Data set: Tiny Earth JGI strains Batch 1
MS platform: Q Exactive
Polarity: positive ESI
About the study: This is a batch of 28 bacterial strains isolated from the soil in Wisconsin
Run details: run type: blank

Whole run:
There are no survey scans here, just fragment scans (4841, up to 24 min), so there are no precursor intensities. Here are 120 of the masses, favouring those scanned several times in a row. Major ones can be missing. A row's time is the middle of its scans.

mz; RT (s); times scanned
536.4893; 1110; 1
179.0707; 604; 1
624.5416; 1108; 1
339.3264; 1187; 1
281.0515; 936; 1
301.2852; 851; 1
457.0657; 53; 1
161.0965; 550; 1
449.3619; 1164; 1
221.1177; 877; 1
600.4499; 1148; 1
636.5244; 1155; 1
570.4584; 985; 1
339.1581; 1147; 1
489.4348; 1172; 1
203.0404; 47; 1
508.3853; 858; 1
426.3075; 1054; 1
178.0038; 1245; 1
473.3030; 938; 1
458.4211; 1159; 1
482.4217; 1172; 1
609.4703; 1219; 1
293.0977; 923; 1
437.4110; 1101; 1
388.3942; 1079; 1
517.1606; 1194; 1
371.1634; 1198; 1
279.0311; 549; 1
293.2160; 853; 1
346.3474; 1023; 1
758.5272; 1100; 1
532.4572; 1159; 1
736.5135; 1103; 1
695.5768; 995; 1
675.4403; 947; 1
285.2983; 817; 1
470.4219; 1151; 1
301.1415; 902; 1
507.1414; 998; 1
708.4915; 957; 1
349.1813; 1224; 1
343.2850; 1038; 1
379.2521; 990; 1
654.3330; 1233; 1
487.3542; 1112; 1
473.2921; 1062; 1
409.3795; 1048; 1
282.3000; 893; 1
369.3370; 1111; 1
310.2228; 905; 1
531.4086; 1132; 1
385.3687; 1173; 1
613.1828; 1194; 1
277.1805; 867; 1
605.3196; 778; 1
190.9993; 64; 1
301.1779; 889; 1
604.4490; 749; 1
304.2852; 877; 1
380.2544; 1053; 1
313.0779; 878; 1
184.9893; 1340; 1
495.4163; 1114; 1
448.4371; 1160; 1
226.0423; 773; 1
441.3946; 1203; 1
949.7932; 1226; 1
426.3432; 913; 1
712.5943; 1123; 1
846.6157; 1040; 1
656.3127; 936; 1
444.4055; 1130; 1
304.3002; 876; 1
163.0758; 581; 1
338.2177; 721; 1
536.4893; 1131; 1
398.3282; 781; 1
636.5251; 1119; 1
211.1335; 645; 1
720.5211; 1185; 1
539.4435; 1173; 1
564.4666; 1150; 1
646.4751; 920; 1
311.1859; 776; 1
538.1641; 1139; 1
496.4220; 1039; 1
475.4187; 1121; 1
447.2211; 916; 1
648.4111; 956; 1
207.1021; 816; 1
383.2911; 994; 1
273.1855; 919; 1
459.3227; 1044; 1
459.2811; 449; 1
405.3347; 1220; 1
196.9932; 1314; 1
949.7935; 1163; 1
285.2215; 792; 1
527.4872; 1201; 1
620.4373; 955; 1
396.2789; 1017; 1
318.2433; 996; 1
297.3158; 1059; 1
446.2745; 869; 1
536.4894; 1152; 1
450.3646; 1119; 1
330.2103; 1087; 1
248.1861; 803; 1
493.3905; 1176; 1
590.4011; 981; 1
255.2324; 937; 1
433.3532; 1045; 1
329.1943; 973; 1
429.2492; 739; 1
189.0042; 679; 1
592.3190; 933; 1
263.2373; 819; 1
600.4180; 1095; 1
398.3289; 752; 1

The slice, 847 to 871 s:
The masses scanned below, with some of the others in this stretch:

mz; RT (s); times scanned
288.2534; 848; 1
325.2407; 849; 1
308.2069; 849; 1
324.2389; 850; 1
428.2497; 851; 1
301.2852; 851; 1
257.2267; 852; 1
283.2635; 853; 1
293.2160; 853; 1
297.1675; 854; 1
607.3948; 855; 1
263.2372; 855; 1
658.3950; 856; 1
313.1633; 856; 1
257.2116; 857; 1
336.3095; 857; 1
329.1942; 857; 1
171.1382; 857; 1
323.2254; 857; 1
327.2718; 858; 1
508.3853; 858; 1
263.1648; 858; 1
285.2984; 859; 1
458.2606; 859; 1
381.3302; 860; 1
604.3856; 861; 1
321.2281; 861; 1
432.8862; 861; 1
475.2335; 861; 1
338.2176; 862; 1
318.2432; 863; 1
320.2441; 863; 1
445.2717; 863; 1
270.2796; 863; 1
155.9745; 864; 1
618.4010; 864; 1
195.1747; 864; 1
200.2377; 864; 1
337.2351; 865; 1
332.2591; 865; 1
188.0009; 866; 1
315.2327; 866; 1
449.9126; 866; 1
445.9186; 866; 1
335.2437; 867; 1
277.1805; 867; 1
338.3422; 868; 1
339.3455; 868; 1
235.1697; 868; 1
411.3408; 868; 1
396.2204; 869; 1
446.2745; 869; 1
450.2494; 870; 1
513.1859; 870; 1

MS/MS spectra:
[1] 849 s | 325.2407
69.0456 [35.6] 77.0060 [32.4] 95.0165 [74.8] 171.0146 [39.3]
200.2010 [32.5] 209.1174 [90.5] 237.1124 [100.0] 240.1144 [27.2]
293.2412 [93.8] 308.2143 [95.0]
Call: Precursor loses NH3 to 308.2143. Low-mass fragments fit 69.0456 C3H5N2+.

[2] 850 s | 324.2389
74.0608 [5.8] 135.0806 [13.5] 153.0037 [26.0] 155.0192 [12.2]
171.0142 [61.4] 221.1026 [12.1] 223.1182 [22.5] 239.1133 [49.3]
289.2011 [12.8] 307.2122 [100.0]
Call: Precursor loses NH3 to 307.2122. Low-mass fragments fit 74.0608 C3H8NO+.

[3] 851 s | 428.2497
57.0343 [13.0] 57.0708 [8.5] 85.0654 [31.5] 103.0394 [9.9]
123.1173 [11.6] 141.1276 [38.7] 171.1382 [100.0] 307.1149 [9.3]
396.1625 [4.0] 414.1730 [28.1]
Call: Ranked ion formulas (unconfirmed): C18H38NO10+ 0.78. The first would be C18H34O10 as [M+NH4]+. Under C18H38NO10+: fragment formulas: 171.1382 C10H19O2+, 141.1276 C9H17O+, 123.1173 C9H15+, 103.0394 C4H7O3+, 85.0654 C5H9O+, 57.0708 C4H9+, 57.0343 C3H5O+.

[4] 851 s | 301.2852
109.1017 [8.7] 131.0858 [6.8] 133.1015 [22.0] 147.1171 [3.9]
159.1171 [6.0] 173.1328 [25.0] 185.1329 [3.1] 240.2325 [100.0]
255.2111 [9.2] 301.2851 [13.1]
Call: Likely formula C17H36N2O2 ([M+H]+, ion C17H37N2O2+).
Candidates for C17H36N2O2 [M+H]+, with the chance of each: lauramidopropyl dimethylamine oxide, CCCCCCCCCCCC(=O)NCCC[N+](C)(C)[O-]: 0.38; none of these: 0.62
Assigned peaks: 109.1017: C8H13+; 131.0858: C10H11+; 133.1015: C10H13+; 159.1171: C12H15+; 240.2325: C15H30NO+ loss of C2H7NO; 301.2851: C17H37N2O2+ (precursor)

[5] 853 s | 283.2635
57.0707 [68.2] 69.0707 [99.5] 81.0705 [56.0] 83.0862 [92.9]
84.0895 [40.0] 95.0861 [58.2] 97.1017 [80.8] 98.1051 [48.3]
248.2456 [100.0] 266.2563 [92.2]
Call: Ion formula C18H35O2+; adduct and structure open.
Assigned peaks: 57.0707: C4H9+; 69.0707: C5H9+; 81.0705: C6H9+; 83.0862: C6H11+; 95.0861: C7H11+; 97.1017: C7H13+

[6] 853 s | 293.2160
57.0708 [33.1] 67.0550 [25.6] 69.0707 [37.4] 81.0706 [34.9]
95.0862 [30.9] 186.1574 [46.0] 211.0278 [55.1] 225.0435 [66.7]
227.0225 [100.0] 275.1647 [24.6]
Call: Best ion formula, uncertain: C14H30NO5+. What was isolated is the M+1 isotope of that ion.

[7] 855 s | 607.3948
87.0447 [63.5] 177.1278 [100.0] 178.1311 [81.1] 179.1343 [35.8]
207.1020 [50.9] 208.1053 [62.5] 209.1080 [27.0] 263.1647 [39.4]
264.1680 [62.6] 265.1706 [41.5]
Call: Low-mass fragments fit 87.0447 C4H7O2+.

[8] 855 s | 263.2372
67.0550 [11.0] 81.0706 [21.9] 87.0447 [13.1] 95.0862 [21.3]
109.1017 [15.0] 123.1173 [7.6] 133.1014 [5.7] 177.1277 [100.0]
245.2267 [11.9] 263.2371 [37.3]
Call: Ion formula C18H31O+; adduct and structure open.
Assigned peaks: 67.0550: C5H7+; 81.0706: C6H9+; 95.0862: C7H11+; 109.1017: C8H13+; 123.1173: C9H15+; 133.1014: C10H13+; 177.1277: C12H17O+ loss of C6H14; 245.2267: C18H29+ loss of H2O; 263.2371: C18H31O+ (precursor)

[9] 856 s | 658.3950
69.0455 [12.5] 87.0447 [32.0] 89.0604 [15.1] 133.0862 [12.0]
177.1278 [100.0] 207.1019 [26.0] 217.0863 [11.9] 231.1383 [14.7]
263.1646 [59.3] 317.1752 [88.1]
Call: Best ion formula, uncertain: C37H56NO9+.
Assigned peaks: 87.0447: C4H7O2+; 177.1278: C12H17O+; 207.1019: C12H15O3+; 217.0863: C13H13O3+; 231.1383: C15H19O2+; 263.1646: C16H23O3+; 317.1752: C19H25O4+

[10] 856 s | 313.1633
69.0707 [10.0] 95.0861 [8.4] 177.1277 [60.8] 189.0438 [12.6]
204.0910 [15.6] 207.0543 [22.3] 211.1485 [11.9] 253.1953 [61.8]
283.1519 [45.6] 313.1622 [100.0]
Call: Ranked ion formulas (unconfirmed): C20H25OS+ 0.43. Low-mass fragments fit 95.0861 C7H11+, 69.0707 C5H9+.

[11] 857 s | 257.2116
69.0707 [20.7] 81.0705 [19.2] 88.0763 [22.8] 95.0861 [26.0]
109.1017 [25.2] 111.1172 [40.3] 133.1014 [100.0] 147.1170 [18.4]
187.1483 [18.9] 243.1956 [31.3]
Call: Likely formula C15H28O3 ([M+H]+, ion C15H29O3+).
Assigned peaks: 69.0707: C5H9+; 81.0705: C6H9+; 95.0861: C7H11+; 109.1017: C8H13+; 111.1172: C8H15+; 133.1014: C10H13+; 187.1483: C14H19+; 243.1956: C14H27O3+ loss of CH2

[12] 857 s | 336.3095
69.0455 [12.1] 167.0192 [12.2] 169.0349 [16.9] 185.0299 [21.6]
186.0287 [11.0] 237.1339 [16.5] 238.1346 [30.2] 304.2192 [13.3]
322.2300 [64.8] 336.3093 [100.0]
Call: Low-mass fragments fit 69.0455 C3H5N2+.

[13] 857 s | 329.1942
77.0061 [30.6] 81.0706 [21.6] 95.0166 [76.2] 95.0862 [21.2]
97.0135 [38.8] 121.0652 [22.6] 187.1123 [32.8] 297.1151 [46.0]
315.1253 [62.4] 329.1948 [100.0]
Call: Low-mass fragments fit 121.0652 C8H9O+, 95.0862 C7H11+, 81.0706 C6H9+.

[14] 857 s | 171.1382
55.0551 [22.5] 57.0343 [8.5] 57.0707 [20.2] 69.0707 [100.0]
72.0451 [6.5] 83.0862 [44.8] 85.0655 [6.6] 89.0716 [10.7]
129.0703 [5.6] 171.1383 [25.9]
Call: Ion formula C10H19O2+; adduct and structure open. Possibly formed in the source.
Assigned peaks: 55.0551: C4H7+; 57.0343: C3H5O+; 57.0707: C4H9+; 69.0707: C5H9+; 83.0862: C6H11+ loss of C4H8O2; 85.0655: C5H9O+ loss of C5H10O; 171.1383: C10H19O2+ (precursor)

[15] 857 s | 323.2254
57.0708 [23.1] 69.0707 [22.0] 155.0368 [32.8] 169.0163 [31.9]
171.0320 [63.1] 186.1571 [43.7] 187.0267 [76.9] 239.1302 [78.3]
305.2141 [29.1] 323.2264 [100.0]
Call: Low-mass fragments fit 69.0707 C5H9+.

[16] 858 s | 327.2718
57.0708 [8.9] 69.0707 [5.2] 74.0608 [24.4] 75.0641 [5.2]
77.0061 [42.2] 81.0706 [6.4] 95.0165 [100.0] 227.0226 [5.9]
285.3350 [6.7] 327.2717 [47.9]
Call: Low-mass fragments fit 81.0706 C6H9+, 74.0608 C3H8NO+, 69.0707 C5H9+, 57.0708 C4H9+.

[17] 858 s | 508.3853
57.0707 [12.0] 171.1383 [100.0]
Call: Tentatively CCCCC(CC)C(=O)OCCOCCOCCOCCOCCOC(=O)C(CC)CCCC or a related isomer (C26H50O8, [M+NH4]+).
Candidates for C26H50O8 [M+NH4]+, with the chance of each: CCCCC(CC)C(=O)OCCOCCOCCOCCOCCOC(=O)C(CC)CCCC: 0.34; CCCCCCCC(=O)OCCOCCOCCOCCOCCOC(=O)C(CC)CCCC: 0.03; none of these: 0.63
Assigned peaks: 57.0707: C4H9+; 171.1383: C10H19O2+

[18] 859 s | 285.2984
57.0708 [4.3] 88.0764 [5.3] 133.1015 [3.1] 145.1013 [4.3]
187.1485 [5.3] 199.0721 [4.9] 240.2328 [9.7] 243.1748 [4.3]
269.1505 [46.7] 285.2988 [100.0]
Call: Low-mass fragments fit 57.0708 C4H9+.

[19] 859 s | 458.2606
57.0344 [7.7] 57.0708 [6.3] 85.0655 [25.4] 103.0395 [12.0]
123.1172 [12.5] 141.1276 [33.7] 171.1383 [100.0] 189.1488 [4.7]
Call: Ranked ion formulas (unconfirmed): C19H40NO11+ 0.76. The first would be C19H36O11 as [M+NH4]+. Under C19H40NO11+: assigned product ions: 189.1488 C10H21O3+, 171.1383 C10H19O2+, 141.1276 C9H17O+, 123.1172 C9H15+, 103.0395 C4H7O3+, 85.0655 C5H9O+, 57.0708 C4H9+, 57.0344 C3H5O+.

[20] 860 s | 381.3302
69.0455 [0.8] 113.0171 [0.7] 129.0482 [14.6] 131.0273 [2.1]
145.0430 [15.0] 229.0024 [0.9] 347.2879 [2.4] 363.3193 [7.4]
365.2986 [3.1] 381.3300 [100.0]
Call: Precursor loses H2O to 363.3193. Low-mass fragments fit 69.0455 C3H5N2+.

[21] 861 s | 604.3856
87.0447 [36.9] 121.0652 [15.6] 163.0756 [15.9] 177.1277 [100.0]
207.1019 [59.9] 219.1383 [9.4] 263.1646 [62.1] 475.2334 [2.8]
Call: Likely Cc1cc(CCC(=O)OCCOCCOCCOC(=O)CCc2cc(C)c(O)c(C(C)(C)C)c2)cc(C(C)(C)C)c1O (C34H50O8, [M+NH4]+).
Candidates for C34H50O8 [M+NH4]+, with the chance of each: Cc1cc(CCC(=O)OCCOCCOCCOC(=O)CCc2cc(C)c(O)c(C(C)(C)C)c2)cc(C(C)(C)C)c1O: 0.73; none of these: 0.27
Assigned peaks: 87.0447: C4H7O2+; 121.0652: C8H9O+; 163.0756: C10H11O2+; 177.1277: C12H17O+; 207.1019: C12H15O3+; 219.1383: C14H19O2+; 263.1646: C16H23O3+

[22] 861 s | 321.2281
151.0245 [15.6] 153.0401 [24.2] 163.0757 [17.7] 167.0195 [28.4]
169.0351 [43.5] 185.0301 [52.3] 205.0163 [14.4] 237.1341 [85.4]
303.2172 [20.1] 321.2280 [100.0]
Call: Best ion formula, uncertain: C16H33O6+. This spectrum alone may not be enough to confirm it.

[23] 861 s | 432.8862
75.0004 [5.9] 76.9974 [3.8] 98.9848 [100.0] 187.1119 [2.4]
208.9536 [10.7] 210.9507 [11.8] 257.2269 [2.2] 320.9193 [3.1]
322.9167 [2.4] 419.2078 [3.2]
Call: Likely inorganic or metal-containing ion.

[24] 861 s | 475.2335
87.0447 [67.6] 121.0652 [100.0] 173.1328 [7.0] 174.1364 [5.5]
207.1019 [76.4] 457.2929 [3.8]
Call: Best ion formula, uncertain: C26H35O8+.
Candidates for C26H34O8 [M+H]+, with the chance of each: Cc1cc(CCC(=O)OCCOCCOCCOC(=O)CCc2ccc(O)c(C)c2)ccc1O: 0.22; COc1ccc(CCC(=O)OCCOCCOCCOC(=O)CCc2ccc(OC)cc2)cc1 (in silico): 0.05; none of these: 0.73
Assigned peaks: 87.0447: C4H7O2+; 121.0652: C8H9O+; 173.1328: C13H17+; 207.1019: C12H15O3+

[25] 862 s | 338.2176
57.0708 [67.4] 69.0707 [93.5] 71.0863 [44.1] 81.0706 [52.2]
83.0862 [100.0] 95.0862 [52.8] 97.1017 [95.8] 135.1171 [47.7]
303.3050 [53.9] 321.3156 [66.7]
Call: Ranked ion formulas (unconfirmed): C15H32NO7+ 0.69. Under C15H32NO7+: fragment formulas: 135.1171 C10H15+, 97.1017 C7H13+, 95.0862 C7H11+, 83.0862 C6H11+, 81.0706 C6H9+, 71.0863 C5H11+, 69.0707 C5H9+, 57.0708 C4H9+.

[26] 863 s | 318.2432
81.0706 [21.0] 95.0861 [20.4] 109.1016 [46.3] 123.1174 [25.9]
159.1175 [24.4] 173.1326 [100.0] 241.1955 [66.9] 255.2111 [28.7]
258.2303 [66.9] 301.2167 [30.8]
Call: [M+NH4]+ of C20H28O2; probably dehydroabietic acid, CC(C)c1ccc2c(c1)CCC1C(C)(C(=O)O)CCCC21C or a near isomer.
Candidates for C20H28O2 [M+NH4]+, with the chance of each: dehydroabietic acid, CC(C)c1ccc2c(c1)CCC1C(C)(C(=O)O)CCCC21C: 0.17; CC(C)c1ccc2c(c1)CCC1C(C)(OC=O)CCCC21C: 0.05; C=CC1(C)c2ccc(C(C)C)cc2CCC1C(C)(C)C(=O)O: 0.04; none of these: 0.74
Assigned peaks: 81.0706: C6H9+; 95.0861: C7H11+; 109.1016: C8H13+; 123.1174: C9H15+; 159.1175: C12H15+; 173.1326: C13H17+; 241.1955: C18H25+ loss of C2H7NO2; 255.2111: C19H27+ loss of CH5NO2; 301.2167: C20H29O2+ loss of NH3

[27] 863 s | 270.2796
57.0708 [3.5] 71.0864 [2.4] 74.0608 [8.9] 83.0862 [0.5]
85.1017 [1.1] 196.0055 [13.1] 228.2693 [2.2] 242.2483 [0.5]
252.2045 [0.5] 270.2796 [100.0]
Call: Likely formula C17H35NO ([M+H]+, ion C17H36NO+).
Assigned peaks: 57.0708: C4H9+; 71.0864: C5H11+; 74.0608: C3H8NO+; 83.0862: C6H11+; 85.1017: C6H13+; 228.2693: C15H34N+ loss of C2H2O; 270.2796: C17H36NO+ (precursor)

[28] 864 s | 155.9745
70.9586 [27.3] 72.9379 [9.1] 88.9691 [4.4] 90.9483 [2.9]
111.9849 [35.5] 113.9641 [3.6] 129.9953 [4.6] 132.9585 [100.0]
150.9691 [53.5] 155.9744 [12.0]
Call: Likely inorganic or metal-containing ion.

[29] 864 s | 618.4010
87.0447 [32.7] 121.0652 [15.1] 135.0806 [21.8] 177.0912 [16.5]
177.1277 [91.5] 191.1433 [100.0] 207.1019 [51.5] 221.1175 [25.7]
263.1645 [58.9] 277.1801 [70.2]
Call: Likely formula C35H52O8 ([M+NH4]+, ion C35H56NO8+). Likely class: Benzene and substituted derivatives.
Candidates for C35H52O8 [M+NH4]+, with the chance of each: COc1c(C)cc(CCC(=O)OCCOCCOCCOC(=O)CCc2cc(C)c(O)c(C(C)(C)C)c2)cc1C(C)(C)C: 0.06; CCC(C)(C)c1cc(CCC(=O)OCCOCCOCCOC(=O)CCc2cc(C)c(O)c(C(C)(C)C)c2)cc(C)c1O (in silico): 0.05; Cc1cc(CCC(=O)OCCOCCOCCOC(=O)CCc2cc(C(C)(C)C)c(O)c(C)c2C)cc(C(C)(C)C)c1O (in silico): 0.03; none of these: 0.86
Assigned peaks: 87.0447: C4H7O2+; 121.0652: C8H9O+; 135.0806: C9H11O+; 177.0912: C11H13O2+; 177.1277: C12H17O+; 191.1433: C13H19O+; 207.1019: C12H15O3+; 221.1175: C13H17O3+; 263.1645: C16H23O3+; 277.1801: C17H25O3+

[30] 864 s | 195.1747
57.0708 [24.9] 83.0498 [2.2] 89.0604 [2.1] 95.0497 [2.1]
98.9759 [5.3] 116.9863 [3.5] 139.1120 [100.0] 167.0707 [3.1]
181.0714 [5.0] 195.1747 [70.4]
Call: Ion formula C13H23O+; adduct and structure open.
Assigned peaks: 57.0708: C4H9+; 139.1120: C9H15O+ loss of C4H8; 195.1747: C13H23O+ (precursor)

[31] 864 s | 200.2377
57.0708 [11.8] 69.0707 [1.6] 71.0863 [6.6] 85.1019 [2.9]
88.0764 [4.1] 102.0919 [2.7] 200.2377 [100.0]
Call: Ion formula C13H30N+; adduct and structure open. Likely class: Organonitrogen compounds.
Assigned peaks: 57.0708: C4H9+; 69.0707: C5H9+; 71.0863: C5H11+; 85.1019: C6H13+; 200.2377: C13H30N+ (precursor)

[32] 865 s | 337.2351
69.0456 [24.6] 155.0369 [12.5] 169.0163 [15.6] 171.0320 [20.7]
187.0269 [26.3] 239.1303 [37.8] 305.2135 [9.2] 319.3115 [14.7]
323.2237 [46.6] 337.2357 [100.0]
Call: Best ion formula, uncertain: C18H34NaO4+. This spectrum alone may not be enough to confirm it. Some main peaks are unassigned, so the spectrum may be mixed.

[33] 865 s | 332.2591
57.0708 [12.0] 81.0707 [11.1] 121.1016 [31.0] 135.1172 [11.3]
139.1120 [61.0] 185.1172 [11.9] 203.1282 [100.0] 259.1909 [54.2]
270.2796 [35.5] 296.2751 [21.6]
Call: Ion formula C21H34NO2+; adduct and structure open. This scan alone may not settle the call.

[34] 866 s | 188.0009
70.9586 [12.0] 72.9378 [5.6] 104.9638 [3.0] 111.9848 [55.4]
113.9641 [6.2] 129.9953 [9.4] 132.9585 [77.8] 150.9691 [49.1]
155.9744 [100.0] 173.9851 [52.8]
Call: Likely inorganic or metal-containing ion.

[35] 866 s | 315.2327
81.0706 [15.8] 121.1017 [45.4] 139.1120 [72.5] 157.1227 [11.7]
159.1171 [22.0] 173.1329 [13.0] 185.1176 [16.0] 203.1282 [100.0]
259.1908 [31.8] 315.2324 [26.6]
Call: Ion formula C21H31O2+; adduct and structure open.
Assigned peaks: 81.0706: C6H9+; 121.1017: C9H13+; 139.1120: C9H15O+; 157.1227: C9H17O2+; 159.1171: C12H15+; 173.1329: C13H17+; 315.2324: C21H31O2+ (precursor)

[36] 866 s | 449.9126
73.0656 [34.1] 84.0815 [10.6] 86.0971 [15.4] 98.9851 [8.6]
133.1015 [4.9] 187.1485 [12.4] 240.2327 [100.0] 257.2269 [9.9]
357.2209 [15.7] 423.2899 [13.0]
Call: Low-mass fragments fit 86.0971 C5H12N+, 84.0815 C5H10N+, 73.0656 C4H9O+. Commonly read as 86.0971 (leucine or isoleucine immonium), though other structures fit.

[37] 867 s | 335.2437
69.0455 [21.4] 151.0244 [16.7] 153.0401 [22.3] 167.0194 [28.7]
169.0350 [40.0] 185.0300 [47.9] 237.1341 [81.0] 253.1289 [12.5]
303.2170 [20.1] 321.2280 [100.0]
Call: Precursor loses CH4O to 303.2170. Low-mass fragments fit 69.0455 C3H5N2+.

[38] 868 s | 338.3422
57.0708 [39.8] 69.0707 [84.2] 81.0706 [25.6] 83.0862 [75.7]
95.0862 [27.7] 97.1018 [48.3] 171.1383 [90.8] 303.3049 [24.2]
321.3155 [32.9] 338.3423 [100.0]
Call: Ion formula C22H44NO+; adduct and structure open.
Assigned peaks: 57.0708: C4H9+; 69.0707: C5H9+; 81.0706: C6H9+; 83.0862: C6H11+; 95.0862: C7H11+; 97.1018: C7H13+; 303.3049: C22H39+ loss of H2O + NH3; 321.3155: C22H41O+ loss of NH3; 338.3423: C22H44NO+ (precursor)

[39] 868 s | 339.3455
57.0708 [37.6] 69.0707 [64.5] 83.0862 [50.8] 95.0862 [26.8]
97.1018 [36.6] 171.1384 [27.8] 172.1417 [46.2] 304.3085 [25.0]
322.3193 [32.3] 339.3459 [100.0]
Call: Tentatively the lipid FA 22:1 amide (C22H43NO, [M+H]+). What was isolated is the M+1 isotope of that ion.

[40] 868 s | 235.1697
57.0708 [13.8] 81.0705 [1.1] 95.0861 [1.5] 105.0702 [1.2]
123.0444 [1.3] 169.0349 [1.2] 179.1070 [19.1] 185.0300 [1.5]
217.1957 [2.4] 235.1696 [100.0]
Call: Ion formula C15H23O2+; adduct and structure open.
Assigned peaks: 57.0708: C4H9+; 81.0705: C6H9+; 95.0861: C7H11+; 105.0702: C8H9+; 123.0444: C7H7O2+; 179.1070: C11H15O2+ loss of C4H8; 235.1696: C15H23O2+ (precursor)

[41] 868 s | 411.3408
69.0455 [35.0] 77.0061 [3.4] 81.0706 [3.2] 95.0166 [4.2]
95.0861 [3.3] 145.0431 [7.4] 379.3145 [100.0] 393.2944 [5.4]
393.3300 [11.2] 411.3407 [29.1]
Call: Ranked ion formulas (unconfirmed): C24H47N2OS+ 0.35. Precursor loses H2O to 393.3300, CH4O to 379.3145. Low-mass fragments fit 69.0455 C3H5N2+.

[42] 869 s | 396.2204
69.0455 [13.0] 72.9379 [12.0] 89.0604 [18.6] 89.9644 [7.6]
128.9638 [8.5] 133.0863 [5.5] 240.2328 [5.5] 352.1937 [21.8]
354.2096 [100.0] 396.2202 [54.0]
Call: Precursor loses C2H2O to 354.2096. Low-mass fragments fit 133.0863 C6H13O3+, 89.0604 C4H9O2+, 69.0455 C3H5N2+. Commonly read as 89.0604 (polyethylene glycol unit), though other structures fit.

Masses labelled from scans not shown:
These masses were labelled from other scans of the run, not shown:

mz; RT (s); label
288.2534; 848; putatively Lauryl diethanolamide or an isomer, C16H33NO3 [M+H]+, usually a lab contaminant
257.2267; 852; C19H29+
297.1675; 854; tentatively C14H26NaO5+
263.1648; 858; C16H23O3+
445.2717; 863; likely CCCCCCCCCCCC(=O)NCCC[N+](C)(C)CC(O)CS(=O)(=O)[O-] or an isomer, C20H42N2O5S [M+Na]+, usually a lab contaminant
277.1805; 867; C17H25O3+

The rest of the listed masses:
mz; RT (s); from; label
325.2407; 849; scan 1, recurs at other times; unassigned (perhaps background, or a peak's tail)
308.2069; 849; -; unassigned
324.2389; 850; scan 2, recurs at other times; unassigned (perhaps background, or a peak's tail)
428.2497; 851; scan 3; unassigned
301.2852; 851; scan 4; probably C17H36N2O2 [M+H]+
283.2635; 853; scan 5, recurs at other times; C18H35O2+ (perhaps background, or a peak's tail)
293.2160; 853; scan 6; perhaps an isotope peak of C14H30NO5+
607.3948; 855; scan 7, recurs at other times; unassigned (perhaps background, or a peak's tail)
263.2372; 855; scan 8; C18H31O+
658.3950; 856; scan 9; tentatively C37H56NO9+
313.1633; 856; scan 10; unassigned
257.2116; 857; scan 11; probably C15H28O3 [M+H]+
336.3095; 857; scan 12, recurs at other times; unassigned (perhaps background, or a peak's tail)
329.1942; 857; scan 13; unassigned
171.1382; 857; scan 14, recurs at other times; C10H19O2+ (perhaps background, or a peak's tail)
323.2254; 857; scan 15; unassigned
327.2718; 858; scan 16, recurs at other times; unassigned (perhaps background, or a peak's tail)
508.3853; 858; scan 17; tentatively CCCCC(CC)C(=O)OCCOCCOCCOCCOCCOC(=O)C(CC)CCCC or an isomer, C26H50O8 [M+NH4]+, usually a lab contaminant
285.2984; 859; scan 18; unassigned
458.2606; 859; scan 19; unassigned
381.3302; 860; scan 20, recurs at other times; unassigned (perhaps background, or a peak's tail)
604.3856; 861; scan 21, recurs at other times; likely Cc1cc(CCC(=O)OCCOCCOCCOC(=O)CCc2cc(C)c(O)c(C(C)(C)C)c2)cc(C(C)(C)C)c1O, C34H50O8 [M+NH4]+, usually a lab contaminant (perhaps background, or a peak's tail)
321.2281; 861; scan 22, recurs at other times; tentatively C16H33O6+ (perhaps background, or a peak's tail)
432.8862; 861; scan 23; probably an inorganic or metal-containing ion
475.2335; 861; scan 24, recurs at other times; tentatively C26H35O8+ (perhaps background, or a peak's tail)
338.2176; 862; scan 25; unassigned
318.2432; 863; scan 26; likely dehydroabietic acid or an isomer, C20H28O2 [M+NH4]+
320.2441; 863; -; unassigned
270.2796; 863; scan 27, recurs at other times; probably C17H35NO [M+H]+ (perhaps background, or a peak's tail)
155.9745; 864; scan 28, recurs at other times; probably an inorganic or metal-containing ion (perhaps background, or a peak's tail)
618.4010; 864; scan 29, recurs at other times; probably C35H52O8 [M+NH4]+ (perhaps background, or a peak's tail)
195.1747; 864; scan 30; C13H23O+
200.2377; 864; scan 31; C13H30N+
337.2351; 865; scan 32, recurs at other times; tentatively C18H34NaO4+ (the spectrum may be mixed) (perhaps background, or a peak's tail)
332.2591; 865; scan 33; probably C21H34NO2+
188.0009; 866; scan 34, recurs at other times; probably an inorganic or metal-containing ion (perhaps background, or a peak's tail)
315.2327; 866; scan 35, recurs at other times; C21H31O2+ (perhaps background, or a peak's tail)
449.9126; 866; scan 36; unassigned
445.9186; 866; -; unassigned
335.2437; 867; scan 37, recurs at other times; unassigned (perhaps background, or a peak's tail)
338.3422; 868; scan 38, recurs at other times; C22H44NO+ (perhaps background, or a peak's tail)
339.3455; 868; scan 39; perhaps an isotope peak of C22H44NO+
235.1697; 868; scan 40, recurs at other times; C15H23O2+ (perhaps background, or a peak's tail)
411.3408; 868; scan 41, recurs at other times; unassigned (perhaps background, or a peak's tail)
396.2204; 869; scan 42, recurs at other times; unassigned (perhaps background, or a peak's tail)
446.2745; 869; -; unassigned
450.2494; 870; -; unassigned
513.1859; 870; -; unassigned